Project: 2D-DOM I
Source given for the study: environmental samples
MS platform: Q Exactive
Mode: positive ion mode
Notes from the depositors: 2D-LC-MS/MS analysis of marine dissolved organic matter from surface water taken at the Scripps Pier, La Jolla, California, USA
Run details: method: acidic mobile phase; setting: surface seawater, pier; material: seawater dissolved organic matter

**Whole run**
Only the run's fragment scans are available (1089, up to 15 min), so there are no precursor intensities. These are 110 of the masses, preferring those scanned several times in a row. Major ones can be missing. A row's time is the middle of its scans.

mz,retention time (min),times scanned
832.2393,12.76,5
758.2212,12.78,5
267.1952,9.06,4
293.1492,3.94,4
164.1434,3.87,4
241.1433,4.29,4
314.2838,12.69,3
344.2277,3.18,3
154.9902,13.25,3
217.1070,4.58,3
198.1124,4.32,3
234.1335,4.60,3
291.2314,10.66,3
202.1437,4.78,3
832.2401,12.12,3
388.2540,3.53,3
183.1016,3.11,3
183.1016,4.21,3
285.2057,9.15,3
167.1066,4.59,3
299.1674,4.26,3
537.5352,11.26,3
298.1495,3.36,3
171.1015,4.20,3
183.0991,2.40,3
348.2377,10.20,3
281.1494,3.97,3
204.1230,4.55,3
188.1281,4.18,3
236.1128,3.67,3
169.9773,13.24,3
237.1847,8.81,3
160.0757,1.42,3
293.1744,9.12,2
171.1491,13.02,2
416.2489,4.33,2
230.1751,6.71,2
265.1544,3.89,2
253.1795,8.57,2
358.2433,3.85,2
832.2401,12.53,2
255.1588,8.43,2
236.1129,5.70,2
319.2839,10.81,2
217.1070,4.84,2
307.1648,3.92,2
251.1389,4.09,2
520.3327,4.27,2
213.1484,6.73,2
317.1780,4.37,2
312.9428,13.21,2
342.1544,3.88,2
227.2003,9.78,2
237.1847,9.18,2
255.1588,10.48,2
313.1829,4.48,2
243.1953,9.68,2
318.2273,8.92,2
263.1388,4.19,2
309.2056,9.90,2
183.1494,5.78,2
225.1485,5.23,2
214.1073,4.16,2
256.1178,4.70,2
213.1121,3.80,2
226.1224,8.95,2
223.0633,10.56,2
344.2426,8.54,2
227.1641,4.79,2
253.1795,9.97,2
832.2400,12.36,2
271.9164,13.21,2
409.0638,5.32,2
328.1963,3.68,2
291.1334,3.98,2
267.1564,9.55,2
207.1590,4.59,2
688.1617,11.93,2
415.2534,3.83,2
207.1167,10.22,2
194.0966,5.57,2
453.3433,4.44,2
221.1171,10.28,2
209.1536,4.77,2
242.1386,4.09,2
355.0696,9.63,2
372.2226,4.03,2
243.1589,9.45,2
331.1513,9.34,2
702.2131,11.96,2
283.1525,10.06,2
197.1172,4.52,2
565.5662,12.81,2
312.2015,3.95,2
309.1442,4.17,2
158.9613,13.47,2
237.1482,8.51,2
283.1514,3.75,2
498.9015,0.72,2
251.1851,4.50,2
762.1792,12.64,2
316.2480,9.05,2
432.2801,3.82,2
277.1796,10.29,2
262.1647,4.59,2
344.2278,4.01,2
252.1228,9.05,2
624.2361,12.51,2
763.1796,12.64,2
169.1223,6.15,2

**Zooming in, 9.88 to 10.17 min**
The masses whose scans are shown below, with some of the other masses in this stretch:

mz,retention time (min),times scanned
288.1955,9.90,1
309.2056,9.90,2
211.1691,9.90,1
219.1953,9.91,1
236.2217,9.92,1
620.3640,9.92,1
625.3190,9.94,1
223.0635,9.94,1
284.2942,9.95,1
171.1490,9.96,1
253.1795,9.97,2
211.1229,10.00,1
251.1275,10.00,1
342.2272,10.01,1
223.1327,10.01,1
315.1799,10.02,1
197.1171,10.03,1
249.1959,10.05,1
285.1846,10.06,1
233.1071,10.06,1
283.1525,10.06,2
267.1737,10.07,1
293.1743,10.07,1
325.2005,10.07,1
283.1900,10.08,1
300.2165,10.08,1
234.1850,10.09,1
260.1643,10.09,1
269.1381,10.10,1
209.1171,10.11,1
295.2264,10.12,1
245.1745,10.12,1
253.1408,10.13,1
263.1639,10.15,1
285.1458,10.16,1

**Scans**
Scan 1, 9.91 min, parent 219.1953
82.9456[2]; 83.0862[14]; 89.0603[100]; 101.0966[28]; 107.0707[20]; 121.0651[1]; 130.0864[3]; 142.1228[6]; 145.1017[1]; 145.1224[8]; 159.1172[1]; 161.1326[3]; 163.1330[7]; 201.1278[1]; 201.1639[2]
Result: Fragment formulas: 145.1224 C8H17O2+, 107.0707 C4H11O3+, 101.0966 C6H13O+, 83.0862 C6H11+. [M+H]+ of C12H26O3, probably 1-[2-(2-butoxyethoxy)ethoxy]butane, CCCCOCCOCCOCCCC. Confidence 0.71. Likely class: Organooxygen compounds.
Ranked candidates for C12H26O3 [M+H]+:
1-[2-(2-butoxyethoxy)ethoxy]butane, CCCCOCCOCCOCCCC: 0.71
other: 0.29

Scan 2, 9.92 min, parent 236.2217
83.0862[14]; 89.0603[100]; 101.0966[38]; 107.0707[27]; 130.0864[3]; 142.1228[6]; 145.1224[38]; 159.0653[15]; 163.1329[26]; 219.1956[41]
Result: Elutes with scan 1, and the two masses fit one molecule, C12H26O3, as [M+H]+ there and [M+NH4]+ here. Precursor loses NH3 to 219.1956. Assigned ions: 219.1956 C12H27O3+, 101.0966 C6H13O+. [M+NH4]+ of C12H26O3, probably 1-[2-(2-butoxyethoxy)ethoxy]butane, CCCCOCCOCCOCCCC. Confidence 0.80. Likely class: Organooxygen compounds.
Ranked candidates for C12H26O3 [M+NH4]+:
1-[2-(2-butoxyethoxy)ethoxy]butane, CCCCOCCOCCOCCCC: 0.80
other: 0.20

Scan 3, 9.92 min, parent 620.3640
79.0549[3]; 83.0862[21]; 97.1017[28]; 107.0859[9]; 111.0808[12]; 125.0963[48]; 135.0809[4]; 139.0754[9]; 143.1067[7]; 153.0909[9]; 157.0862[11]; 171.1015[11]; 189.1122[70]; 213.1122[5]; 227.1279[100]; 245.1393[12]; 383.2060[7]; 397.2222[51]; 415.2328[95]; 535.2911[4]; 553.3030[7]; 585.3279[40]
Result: Precursor loses H2O + NH3 to 585.3279. Tentative composition C30H54NO12+.

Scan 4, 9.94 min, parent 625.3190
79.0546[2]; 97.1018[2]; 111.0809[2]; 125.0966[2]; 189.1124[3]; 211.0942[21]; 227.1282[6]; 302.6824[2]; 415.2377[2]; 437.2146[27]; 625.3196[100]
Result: Assigned ions: 437.2146 C21H34NaO8+, 227.1282 C12H19O4+, 211.0942 C9H16NaO4+, 189.1124 C9H17O4+. Tentative composition C30H50NaO12+.

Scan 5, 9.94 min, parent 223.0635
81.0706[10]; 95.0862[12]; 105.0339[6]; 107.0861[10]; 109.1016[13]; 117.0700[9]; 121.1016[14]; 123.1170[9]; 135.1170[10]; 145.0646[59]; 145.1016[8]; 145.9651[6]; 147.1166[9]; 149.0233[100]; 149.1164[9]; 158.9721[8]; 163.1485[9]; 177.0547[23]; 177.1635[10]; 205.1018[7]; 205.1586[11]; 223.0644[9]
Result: Fragments with one fitting formula: 145.0646 C10H9O+, 117.0700 C9H9+, 107.0861 C8H11+, 95.0862 C7H11+. No formula scored well. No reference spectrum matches.

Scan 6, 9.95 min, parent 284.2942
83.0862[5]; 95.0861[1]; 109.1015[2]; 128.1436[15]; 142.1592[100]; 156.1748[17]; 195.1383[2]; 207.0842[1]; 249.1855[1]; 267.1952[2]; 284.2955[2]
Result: Fragments: 156.1748 C10H22N+, 142.1592 C9H20N+, 128.1436 C8H18N+, 83.0862 C6H11+. The ion is C18H38NO+. Confidence 0.99.

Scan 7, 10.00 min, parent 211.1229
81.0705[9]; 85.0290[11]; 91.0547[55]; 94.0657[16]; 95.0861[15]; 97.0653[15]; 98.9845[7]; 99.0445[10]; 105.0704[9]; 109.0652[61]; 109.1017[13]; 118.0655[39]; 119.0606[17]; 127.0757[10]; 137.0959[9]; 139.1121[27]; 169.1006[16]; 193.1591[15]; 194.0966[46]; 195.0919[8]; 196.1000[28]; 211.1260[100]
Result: Precursor loses NH3 to 194.0966. Fragments with one fitting formula: 119.0606 C7H7N2+, 118.0655 C8H8N+, 95.0861 C7H11+, 94.0657 C6H8N+, 91.0547 C7H7+. No formula scored well. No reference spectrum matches.

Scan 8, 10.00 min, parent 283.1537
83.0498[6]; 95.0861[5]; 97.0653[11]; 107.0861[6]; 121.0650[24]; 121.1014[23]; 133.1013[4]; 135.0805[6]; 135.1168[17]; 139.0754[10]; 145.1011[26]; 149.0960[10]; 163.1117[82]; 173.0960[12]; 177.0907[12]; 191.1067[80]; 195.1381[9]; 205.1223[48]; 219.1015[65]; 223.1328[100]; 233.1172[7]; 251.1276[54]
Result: Precursor loses CH4O to 251.1276, C2H4O2 to 223.1328, C6H10O5 to 121.1014. Assigned product ions: 223.1328 C13H19O3+, 191.1067 C12H15O2+, 163.1117 C11H15O+. Ion C15H23O5+, likely [M+H]+ of C15H22O5; structure open. Confidence 0.89.

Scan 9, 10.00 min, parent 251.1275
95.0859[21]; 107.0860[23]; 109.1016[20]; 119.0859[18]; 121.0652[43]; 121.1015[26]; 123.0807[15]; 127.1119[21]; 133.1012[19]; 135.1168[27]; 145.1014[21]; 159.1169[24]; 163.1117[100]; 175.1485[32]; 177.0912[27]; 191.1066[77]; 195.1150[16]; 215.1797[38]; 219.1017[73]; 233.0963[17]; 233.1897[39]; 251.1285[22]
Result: Assigned ions: 219.1017 C13H15O3+, 191.1066 C12H15O2+, 163.1117 C11H15O+, 121.0652 C8H9O+. The ion is C14H19O4+. Confidence 1.00.

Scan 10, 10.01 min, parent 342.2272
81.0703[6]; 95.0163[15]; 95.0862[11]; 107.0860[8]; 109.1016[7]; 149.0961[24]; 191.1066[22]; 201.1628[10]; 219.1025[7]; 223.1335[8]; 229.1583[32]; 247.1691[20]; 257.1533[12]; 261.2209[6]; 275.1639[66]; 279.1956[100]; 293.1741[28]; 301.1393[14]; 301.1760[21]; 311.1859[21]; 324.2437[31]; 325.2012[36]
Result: Peaks explained: 325.2012 C18H29O5+, 311.1859 C17H27O5+, 279.1956 C17H27O3+, 275.1639 C17H23O3+, 229.1583 C16H21O+, 149.0961 C10H13O+. Ion C18H32NO5+, likely [M+NH4]+ of C18H28O5; structure open. Confidence 0.95.

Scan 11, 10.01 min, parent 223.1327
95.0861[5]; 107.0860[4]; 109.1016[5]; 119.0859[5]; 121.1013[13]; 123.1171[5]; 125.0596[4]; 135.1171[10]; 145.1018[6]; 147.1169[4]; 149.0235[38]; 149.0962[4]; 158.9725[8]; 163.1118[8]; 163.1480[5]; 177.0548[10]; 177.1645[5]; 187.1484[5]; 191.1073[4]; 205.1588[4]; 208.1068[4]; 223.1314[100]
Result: Precursor loses CH4O to 191.1073, C2H4O2 to 163.1118. Fragments with one fitting formula: 163.1118 C11H15O+, 145.1018 C11H13+, 135.1171 C10H15+, 121.1013 C9H13+, 109.1016 C8H13+. No formula scored well. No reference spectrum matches.

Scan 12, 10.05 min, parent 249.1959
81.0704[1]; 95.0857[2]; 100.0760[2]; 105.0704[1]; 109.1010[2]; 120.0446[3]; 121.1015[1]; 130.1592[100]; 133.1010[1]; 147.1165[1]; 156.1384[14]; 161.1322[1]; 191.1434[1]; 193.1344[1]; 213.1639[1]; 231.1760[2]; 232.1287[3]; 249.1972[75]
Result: Ion C15H25N2O+, likely [M+H]+ of C15H24N2O; structure open. Confidence 0.99. Likely class: Benzene and substituted derivatives.
Ranked candidates for C15H24N2O [M+H]+:
1,1-dibutyl-3-phenylurea, CCCCN(CCCC)C(=O)Nc1ccccc1: 0.46
CC(C)CN(CC(C)C)C(=O)Nc1ccccc1: 0.11
other: 0.43

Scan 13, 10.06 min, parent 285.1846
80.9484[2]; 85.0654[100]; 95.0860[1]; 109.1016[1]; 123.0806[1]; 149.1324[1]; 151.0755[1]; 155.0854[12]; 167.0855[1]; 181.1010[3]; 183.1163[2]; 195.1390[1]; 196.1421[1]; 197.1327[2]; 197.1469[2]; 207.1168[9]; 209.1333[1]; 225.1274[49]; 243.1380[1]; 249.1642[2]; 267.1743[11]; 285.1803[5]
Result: Peaks explained: 267.1743 C19H23O+, 225.1274 C16H17O+, 155.0854 C12H11+, 85.0654 C5H9O+. The ion is C19H25O2+. Confidence 1.00.

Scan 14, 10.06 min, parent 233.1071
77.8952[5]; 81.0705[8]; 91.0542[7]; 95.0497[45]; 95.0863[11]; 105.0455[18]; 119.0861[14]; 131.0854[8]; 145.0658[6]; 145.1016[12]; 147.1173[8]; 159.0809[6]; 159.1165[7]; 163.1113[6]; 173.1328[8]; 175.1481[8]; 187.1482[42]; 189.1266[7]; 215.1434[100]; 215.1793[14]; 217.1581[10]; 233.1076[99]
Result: The ion is C16H13N2+. A better scan would help confirm this.

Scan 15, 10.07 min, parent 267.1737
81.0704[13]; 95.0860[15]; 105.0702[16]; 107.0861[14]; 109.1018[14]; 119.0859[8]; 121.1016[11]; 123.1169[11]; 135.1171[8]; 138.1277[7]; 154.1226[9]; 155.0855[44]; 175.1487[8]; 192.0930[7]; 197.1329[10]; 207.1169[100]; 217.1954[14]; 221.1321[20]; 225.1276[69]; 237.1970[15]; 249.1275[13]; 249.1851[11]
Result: Precursor loses C3H6 to 225.1276, C2H6O to 221.1321. Candidate ion formulas, none certain: C19H23O+, score 0.60. Assuming C19H23O+: assigned ions: 225.1276 C16H17O+, 207.1169 C16H15+. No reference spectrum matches.

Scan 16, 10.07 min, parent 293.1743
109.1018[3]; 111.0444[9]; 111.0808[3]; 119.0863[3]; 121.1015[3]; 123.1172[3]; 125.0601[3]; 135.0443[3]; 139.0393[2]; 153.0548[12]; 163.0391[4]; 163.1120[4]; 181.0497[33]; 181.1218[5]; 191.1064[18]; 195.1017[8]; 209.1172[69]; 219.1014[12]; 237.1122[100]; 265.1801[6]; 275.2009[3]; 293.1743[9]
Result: Precursor loses C4H8 to 237.1122. Peaks explained: 237.1122 C13H17O4+, 209.1172 C12H17O3+, 181.0497 C9H9O4+. Ion C17H25O4+, likely [M+H]+ of C17H24O4; structure open. Confidence 0.83.

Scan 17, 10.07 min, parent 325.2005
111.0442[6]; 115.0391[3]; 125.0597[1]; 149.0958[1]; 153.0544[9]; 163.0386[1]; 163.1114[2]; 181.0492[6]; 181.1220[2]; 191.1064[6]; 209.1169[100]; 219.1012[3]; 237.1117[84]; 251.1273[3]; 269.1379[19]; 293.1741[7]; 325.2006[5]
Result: Comes out with scan 10, and together they fit one molecule, C18H28O5, as [M+NH4]+ there and [M+H]+ here. So this ion is probably C18H29O5+.

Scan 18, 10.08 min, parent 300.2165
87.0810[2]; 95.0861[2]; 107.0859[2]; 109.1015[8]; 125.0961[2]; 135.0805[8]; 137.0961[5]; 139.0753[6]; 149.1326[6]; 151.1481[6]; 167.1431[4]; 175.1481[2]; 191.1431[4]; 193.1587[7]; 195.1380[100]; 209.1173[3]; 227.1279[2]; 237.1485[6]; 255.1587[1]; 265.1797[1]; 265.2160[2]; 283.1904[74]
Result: Fragments: 283.1904 C16H27O4+, 195.1380 C12H19O2+, 193.1587 C13H21O+, 149.1326 C11H17+, 135.0805 C9H11O+, 109.1015 C8H13+. The ion is C16H30NO4+. Confidence 1.00.

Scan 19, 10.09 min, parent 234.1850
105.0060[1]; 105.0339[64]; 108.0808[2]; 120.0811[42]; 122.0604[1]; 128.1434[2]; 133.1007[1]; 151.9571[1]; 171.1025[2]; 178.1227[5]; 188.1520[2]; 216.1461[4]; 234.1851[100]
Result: Fragment formulas: 178.1227 C11H16NO+, 120.0811 C8H10N+, 105.0339 C7H5O+. The ion is C15H24NO+. Confidence 1.00. Likely class: Benzene and substituted derivatives.

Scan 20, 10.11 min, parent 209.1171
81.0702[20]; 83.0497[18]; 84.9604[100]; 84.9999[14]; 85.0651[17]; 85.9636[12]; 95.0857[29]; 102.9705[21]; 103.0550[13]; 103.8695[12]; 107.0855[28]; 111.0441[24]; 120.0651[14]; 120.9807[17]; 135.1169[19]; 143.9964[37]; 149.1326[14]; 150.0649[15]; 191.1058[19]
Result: Precursor loses H2O to 191.1058, C2H2O3 to 135.1169. Peaks explained: 135.1169 C10H15+, 111.0441 C6H7O2+, 107.0855 C8H11+, 95.0857 C7H11+, 83.0497 C5H7O+, 81.0702 C6H9+. The ion is C12H17O3+.

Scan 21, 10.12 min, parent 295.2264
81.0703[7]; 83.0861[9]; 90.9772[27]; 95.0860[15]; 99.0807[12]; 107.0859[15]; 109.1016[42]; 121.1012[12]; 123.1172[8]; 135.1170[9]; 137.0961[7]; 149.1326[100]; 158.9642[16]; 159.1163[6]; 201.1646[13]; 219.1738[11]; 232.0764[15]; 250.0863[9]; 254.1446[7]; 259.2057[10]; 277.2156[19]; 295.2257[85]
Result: Fragment formulas: 149.1326 C11H17+, 109.1016 C8H13+, 95.0860 C7H11+. The ion is C18H31O3+. Confidence 0.99.

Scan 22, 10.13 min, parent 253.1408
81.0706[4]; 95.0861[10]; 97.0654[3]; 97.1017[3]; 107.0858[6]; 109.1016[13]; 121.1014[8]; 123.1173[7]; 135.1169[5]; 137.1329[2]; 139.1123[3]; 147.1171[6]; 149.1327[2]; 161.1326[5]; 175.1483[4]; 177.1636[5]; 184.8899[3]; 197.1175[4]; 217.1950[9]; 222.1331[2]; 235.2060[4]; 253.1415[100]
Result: Ion C12H22NaO4+, likely [M+Na]+ of C12H22O4; structure open. This ion alone may not settle the call. Confidence 0.83.

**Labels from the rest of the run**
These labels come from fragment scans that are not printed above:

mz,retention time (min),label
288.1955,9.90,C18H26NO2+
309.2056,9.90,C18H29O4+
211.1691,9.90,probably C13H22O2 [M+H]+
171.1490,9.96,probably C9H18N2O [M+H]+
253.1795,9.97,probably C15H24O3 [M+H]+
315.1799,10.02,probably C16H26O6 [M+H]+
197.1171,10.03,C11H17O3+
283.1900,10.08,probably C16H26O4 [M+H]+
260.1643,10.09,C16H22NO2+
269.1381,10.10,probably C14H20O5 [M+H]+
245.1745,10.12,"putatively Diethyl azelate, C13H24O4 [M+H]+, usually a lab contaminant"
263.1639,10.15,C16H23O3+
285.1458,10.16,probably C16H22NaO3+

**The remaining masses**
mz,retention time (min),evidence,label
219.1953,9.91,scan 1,"likely 1-[2-(2-butoxyethoxy)ethoxy]butane, C12H26O3 [M+H]+, usually a lab contaminant"
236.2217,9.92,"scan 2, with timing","probably [M+NH4]+ of the molecule that gives 219.1953 (likely 1-[2-(2-butoxyethoxy)ethoxy]butane), usually a lab contaminant"
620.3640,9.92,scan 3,tentatively C30H54NO12+
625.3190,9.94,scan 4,tentatively C30H50NaO12+
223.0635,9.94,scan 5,unassigned
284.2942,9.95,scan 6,C18H38NO+
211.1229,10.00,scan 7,unassigned
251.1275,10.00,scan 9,C14H19O4+
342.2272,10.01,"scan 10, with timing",probably [M+NH4]+ of the molecule that gives 325.2005 (C18H28O5)
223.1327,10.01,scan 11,unassigned
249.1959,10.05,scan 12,probably C15H24N2O [M+H]+
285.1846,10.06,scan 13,C19H25O2+
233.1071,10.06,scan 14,probably C16H13N2+
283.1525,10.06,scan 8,probably C15H22O5 [M+H]+
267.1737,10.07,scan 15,unassigned
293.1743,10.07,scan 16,probably C17H24O4 [M+H]+
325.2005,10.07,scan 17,probably C18H28O5 [M+H]+
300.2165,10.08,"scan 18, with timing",probably [M+NH4]+ of the molecule that gives 283.1900 (C16H26O4)
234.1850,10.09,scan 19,C15H24NO+
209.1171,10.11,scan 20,probably C12H17O3+
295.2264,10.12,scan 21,C18H31O3+
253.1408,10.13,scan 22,probably C12H22O4 [M+Na]+

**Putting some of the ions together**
- At 9.91 min, 2 masses probably come from one molecule, likely 1-[2-(2-butoxyethoxy)ethoxy]butane (C12H26O3), usually a lab contaminant: 219.1953 [M+H]+ and 236.2217 [M+NH4]+.
- At 10.07 min, 2 masses probably come from one molecule, C18H28O5: 325.2005 [M+H]+ and 342.2272 [M+NH4]+.
- At 10.08 min, 2 masses probably come from one molecule, C16H26O4: 283.1900 [M+H]+ and 300.2165 [M+NH4]+.